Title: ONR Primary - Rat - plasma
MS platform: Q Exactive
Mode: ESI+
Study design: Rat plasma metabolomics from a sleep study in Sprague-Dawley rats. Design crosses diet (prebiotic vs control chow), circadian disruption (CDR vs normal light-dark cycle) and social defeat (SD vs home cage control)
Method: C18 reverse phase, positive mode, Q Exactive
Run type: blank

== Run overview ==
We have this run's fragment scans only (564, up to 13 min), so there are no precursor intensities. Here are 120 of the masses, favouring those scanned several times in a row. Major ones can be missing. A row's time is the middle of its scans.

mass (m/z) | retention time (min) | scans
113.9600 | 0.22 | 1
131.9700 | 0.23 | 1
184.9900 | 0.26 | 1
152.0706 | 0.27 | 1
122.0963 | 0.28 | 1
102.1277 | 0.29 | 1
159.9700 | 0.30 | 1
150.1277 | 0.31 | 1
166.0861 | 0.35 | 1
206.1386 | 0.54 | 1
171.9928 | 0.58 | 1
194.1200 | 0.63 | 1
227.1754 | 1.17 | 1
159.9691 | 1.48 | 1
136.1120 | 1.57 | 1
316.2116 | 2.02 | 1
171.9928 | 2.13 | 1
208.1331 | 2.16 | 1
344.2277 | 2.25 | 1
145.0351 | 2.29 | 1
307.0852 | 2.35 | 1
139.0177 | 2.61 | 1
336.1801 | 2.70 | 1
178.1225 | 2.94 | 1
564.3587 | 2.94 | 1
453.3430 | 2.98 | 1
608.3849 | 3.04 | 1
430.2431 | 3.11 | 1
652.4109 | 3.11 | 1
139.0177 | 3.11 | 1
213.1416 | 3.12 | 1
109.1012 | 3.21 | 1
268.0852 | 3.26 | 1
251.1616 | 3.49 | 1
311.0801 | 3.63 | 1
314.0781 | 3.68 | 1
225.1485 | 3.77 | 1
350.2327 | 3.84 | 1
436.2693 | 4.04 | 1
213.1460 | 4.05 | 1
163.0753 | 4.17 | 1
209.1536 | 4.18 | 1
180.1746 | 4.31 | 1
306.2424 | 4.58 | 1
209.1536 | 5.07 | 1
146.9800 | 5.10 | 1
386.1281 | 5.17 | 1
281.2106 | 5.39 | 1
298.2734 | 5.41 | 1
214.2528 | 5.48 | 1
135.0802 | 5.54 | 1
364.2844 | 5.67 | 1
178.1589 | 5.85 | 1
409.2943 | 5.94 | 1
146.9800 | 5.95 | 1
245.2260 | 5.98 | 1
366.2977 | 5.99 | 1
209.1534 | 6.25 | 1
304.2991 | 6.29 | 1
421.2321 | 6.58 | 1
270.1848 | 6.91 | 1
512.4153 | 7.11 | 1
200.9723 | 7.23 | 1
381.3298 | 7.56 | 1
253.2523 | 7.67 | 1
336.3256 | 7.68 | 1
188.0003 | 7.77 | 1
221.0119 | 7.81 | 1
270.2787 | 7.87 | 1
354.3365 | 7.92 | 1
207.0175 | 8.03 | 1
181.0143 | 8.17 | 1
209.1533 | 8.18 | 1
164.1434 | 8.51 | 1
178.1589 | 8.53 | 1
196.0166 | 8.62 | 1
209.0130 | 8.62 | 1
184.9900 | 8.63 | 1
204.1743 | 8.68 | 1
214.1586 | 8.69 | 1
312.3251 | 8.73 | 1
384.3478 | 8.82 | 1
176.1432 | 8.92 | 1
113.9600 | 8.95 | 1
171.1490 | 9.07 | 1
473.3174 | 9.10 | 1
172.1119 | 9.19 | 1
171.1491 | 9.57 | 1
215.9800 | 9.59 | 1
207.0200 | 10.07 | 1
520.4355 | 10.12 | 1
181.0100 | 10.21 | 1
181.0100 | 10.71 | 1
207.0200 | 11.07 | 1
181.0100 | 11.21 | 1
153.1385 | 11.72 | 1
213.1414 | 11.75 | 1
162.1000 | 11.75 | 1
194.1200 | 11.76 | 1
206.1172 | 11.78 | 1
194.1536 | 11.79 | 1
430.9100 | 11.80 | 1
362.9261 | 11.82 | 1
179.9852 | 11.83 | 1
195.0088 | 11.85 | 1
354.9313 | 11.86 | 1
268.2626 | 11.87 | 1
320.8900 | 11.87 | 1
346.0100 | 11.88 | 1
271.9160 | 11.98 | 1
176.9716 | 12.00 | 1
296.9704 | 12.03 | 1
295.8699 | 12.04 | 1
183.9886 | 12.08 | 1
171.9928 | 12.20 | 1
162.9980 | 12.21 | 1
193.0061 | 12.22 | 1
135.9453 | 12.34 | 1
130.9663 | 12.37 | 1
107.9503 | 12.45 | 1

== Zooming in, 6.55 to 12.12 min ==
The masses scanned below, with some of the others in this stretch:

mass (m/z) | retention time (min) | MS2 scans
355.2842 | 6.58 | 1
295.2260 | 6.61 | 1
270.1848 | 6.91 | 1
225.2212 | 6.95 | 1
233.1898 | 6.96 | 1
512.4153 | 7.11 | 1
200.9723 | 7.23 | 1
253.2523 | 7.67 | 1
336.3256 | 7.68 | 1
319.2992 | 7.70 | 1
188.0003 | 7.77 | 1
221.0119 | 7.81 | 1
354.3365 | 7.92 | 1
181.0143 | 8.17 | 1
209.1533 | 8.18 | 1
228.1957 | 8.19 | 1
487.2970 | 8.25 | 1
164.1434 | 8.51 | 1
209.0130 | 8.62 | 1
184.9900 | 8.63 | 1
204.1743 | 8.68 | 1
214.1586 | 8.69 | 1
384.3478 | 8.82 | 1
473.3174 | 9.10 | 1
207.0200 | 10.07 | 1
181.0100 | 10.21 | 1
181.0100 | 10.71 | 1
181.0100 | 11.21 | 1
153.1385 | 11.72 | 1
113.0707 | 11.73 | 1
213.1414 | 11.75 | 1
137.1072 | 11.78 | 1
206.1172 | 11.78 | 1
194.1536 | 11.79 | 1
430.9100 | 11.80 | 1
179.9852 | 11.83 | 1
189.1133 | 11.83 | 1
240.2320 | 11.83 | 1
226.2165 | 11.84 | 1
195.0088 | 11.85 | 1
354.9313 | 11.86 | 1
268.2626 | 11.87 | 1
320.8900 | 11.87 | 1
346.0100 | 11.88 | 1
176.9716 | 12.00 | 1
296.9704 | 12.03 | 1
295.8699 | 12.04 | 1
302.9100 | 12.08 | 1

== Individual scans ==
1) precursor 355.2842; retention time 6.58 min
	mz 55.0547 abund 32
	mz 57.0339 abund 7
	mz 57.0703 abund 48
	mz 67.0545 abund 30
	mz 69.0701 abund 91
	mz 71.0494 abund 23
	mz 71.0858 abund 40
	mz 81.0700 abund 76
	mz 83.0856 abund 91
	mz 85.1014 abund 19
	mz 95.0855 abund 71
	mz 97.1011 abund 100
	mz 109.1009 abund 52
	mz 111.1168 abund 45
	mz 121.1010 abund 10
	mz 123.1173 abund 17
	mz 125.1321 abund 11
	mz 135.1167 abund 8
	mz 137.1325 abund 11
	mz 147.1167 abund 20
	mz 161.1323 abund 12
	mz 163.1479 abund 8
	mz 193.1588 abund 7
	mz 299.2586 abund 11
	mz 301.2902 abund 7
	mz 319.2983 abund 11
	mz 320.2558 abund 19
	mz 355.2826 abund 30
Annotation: Composition C21H39O4+; not identified further.

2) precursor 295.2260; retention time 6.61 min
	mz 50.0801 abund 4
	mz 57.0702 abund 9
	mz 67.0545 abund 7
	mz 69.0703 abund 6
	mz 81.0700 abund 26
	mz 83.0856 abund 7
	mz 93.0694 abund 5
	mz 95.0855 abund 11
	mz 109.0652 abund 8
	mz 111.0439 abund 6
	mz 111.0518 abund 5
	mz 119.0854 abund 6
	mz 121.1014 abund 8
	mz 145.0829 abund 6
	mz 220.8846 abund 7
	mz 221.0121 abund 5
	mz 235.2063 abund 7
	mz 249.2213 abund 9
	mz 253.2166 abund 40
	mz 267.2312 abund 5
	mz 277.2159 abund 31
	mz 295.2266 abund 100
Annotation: Composition C18H31O3+; not identified further.

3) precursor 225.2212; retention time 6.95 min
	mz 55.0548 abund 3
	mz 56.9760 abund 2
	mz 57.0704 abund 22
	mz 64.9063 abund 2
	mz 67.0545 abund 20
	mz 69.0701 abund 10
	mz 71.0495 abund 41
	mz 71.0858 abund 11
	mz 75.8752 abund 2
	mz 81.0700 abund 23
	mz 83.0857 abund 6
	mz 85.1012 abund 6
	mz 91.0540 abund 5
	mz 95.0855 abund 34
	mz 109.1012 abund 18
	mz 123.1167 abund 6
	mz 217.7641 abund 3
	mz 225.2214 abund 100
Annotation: Composition C15H29O+; not identified further.

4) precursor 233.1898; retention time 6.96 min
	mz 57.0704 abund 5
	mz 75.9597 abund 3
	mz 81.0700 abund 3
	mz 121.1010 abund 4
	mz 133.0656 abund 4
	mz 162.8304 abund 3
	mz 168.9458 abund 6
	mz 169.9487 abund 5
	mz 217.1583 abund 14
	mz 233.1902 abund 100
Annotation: Best ion formula, uncertain: C16H25O+.

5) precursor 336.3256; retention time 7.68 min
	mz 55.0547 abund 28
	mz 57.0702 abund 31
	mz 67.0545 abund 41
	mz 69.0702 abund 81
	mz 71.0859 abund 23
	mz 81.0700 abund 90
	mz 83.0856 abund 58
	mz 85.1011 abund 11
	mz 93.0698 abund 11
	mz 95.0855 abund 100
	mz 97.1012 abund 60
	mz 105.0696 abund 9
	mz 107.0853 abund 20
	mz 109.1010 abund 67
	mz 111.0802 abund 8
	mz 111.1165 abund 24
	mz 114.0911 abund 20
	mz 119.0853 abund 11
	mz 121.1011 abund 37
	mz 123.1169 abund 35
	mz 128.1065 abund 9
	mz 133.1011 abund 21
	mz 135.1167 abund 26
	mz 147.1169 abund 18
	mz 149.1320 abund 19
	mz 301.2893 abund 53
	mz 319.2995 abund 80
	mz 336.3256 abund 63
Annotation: Precursor loses NH3 to 319.2995, H2O + NH3 to 301.2893. A weak lead: FA 22:2 amide, C22H41NO, [M+H]+.

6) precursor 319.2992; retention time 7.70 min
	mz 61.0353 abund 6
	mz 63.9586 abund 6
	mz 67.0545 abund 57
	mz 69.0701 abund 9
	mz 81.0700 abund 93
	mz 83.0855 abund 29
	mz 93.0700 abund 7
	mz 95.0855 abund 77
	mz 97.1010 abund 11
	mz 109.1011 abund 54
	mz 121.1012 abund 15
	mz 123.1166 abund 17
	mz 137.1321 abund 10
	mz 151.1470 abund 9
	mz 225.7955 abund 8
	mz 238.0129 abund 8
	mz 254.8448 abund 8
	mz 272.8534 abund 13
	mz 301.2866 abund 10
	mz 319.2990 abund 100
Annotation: Appears at about the same time as scan 5, and together they fit one molecule, C22H41NO, as [M+H]+ there and [M+H-NH3]+ here. That would make the ion C22H39O+.

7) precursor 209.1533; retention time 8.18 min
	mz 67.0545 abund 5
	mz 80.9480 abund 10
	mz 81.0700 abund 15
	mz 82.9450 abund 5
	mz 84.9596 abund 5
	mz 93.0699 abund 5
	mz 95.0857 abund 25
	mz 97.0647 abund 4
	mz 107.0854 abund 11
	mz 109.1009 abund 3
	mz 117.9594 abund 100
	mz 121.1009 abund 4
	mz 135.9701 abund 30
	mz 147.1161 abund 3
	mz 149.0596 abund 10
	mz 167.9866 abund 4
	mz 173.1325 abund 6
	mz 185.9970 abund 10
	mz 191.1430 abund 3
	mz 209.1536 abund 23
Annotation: Best ion formula, uncertain: C13H21O2+. Much of the strong signal is not assigned to this ion.

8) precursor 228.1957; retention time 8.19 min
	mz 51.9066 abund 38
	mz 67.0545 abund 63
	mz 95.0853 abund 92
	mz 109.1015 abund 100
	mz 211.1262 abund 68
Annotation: Composition C13H26NO2+; not identified further.

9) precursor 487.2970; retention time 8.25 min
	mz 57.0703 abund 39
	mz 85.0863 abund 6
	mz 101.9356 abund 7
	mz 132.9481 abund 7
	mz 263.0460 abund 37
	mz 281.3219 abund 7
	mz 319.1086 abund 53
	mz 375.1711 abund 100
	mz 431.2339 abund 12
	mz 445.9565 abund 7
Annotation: Precursor loses C4H8 to 431.2339. [M+H]+ of C29H43O4P; best candidate, uncertain: CC(C)(C)c1cc2c(c(C(C)(C)C)c1)OP(=O)(O)Oc1c(cc(C(C)(C)C)cc1C(C)(C)C)C2.
Structure candidates for C29H43O4P [M+H]+, most likely first: CC(C)(C)c1cc2c(c(C(C)(C)C)c1)OP(=O)(O)Oc1c(cc(C(C)(C)C)cc1C(C)(C)C)C2, p=52% | CC(C)(C)c1ccc2c(C(C)(C)C)c1Cc1c(C(C)(C)C)ccc(c1C(C)(C)C)OP(=O)(O)O2, p=4% | COP1(=O)Oc2c(cc(C(C)(C)C)cc2C(C)(C)C)-c2cc(C(C)(C)C)cc(C(C)(C)C)c2O1, p=4% | CC(C)(C)c1cc2c(c(C(C)(C)C)c1)Cc1c(cc(C(C)(C)C)cc1C(C)(C)C)OP(=O)(O)O2, p=4% | none of these, p=36%

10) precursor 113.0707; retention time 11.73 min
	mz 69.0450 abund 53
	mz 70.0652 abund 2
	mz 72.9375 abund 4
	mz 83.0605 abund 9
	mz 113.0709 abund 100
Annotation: Composition C5H9N2O+; not identified further.
Structure candidates for C5H8N2O [M+H]+, most likely first: OCCn1ccnc1, p=42% | none of these, p=58%

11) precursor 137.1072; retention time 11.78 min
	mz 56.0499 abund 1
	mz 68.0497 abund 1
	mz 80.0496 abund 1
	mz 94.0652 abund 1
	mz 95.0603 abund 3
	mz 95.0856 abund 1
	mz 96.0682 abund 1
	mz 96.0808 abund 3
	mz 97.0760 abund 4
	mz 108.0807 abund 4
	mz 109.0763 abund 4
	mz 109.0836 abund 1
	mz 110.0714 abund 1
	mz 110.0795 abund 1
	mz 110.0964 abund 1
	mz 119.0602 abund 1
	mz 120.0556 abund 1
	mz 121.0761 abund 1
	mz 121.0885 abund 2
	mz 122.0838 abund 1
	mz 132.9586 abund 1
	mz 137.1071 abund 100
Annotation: Composition C8H13N2+; not identified further.

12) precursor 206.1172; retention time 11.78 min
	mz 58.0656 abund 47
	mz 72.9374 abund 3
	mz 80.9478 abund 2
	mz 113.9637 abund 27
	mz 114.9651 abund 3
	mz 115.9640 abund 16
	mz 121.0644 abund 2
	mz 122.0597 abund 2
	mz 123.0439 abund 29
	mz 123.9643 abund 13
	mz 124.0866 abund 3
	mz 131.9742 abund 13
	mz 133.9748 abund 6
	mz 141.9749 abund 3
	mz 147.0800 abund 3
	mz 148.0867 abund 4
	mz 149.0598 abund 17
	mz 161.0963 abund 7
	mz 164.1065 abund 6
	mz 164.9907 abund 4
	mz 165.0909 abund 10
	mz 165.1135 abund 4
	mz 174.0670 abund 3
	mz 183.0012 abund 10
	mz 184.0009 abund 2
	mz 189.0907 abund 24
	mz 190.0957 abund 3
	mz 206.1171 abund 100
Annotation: Composition C12H16NO2+; not identified further.

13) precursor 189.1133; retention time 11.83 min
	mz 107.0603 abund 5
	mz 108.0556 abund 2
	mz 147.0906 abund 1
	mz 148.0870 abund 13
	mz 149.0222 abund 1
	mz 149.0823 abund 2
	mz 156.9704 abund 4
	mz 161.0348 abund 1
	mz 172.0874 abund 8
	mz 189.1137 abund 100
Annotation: Composition C10H13N4+; not identified further.

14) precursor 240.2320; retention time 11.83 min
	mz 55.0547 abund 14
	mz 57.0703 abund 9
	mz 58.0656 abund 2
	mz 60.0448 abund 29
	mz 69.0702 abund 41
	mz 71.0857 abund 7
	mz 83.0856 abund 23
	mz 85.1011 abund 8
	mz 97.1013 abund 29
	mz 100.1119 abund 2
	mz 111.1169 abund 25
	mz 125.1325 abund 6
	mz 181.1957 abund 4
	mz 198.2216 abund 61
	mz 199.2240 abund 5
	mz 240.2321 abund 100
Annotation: Composition C15H30NO+; not identified further.

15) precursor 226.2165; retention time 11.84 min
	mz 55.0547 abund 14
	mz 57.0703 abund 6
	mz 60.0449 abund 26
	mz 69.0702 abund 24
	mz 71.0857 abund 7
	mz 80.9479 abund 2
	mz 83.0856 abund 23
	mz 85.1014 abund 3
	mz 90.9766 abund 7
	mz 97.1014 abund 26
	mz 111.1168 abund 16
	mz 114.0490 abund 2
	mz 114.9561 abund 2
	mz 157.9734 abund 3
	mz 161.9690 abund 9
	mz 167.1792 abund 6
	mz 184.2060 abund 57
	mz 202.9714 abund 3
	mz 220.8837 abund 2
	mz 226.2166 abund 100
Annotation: Composition C14H28NO+; not identified further.

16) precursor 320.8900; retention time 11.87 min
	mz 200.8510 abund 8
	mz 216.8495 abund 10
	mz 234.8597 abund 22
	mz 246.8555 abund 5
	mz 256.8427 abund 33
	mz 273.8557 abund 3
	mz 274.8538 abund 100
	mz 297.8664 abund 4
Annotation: Reads as inorganic or metal-containing ion.

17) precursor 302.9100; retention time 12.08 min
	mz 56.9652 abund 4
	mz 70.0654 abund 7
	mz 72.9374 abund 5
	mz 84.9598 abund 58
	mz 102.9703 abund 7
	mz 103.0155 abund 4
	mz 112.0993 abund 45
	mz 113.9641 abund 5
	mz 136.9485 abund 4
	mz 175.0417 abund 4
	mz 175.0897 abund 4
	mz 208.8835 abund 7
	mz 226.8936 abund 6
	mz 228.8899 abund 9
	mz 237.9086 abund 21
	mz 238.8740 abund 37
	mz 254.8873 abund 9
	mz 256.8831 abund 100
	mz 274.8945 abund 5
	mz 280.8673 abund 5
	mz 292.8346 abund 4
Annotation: Reads as inorganic or metal-containing ion.

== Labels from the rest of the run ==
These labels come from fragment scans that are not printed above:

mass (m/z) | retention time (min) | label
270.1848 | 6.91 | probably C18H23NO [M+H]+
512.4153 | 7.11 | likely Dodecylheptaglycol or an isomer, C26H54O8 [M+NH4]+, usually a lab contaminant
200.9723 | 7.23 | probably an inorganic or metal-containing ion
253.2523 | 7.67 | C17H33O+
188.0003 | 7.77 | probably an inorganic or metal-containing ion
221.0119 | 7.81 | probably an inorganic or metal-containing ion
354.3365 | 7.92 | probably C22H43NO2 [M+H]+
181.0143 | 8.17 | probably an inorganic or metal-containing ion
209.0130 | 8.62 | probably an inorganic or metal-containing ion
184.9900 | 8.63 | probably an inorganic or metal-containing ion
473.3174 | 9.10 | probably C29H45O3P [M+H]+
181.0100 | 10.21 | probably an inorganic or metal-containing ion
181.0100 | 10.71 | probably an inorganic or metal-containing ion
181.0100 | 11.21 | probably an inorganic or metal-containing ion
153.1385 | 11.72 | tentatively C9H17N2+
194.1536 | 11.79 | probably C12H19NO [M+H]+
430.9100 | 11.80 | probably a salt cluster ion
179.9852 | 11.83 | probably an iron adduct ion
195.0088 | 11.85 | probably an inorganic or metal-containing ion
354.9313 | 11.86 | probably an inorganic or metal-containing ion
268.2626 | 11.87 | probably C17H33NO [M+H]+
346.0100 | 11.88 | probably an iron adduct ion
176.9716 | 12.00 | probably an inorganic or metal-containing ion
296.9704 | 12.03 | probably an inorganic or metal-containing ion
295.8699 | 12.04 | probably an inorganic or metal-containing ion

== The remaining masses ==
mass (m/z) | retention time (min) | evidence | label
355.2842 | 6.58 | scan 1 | C21H39O4+
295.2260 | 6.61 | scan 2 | C18H31O3+
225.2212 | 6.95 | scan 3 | C15H29O+
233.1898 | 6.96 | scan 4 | tentatively C16H25O+
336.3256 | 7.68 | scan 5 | tentatively FA 22:2 amide, C22H41NO [M+H]+, usually a lab contaminant
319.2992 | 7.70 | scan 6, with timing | probably [M+H-NH3]+ of the molecule that gives 336.3256 (tentatively FA 22:2 amide), usually a lab contaminant
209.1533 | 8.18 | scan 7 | tentatively C13H21O2+ (the spectrum may be mixed)
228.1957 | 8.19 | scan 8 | C13H26NO2+
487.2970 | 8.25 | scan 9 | tentatively CC(C)(C)c1cc2c(c(C(C)(C)C)c1)OP(=O)(O)Oc1c(cc(C(C)(C)C)cc1C(C)(C)C)C2, C29H43O4P [M+H]+, usually a lab contaminant
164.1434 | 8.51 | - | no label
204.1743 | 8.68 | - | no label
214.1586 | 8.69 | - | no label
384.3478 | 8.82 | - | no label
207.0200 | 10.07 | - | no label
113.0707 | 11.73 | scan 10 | C5H9N2O+
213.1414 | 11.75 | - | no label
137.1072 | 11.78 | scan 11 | C8H13N2+
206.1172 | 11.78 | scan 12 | C12H16NO2+
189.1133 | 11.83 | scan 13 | C10H13N4+
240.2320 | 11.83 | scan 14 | C15H30NO+
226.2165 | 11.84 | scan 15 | C14H28NO+
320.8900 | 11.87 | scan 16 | probably an inorganic or metal-containing ion
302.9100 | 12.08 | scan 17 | probably an inorganic or metal-containing ion

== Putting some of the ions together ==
- At 7.68 min, 2 masses probably come from one molecule, tentatively FA 22:2 amide (C22H41NO), usually a lab contaminant: 336.3256 [M+H]+ and 319.2992 [M+H-NH3]+.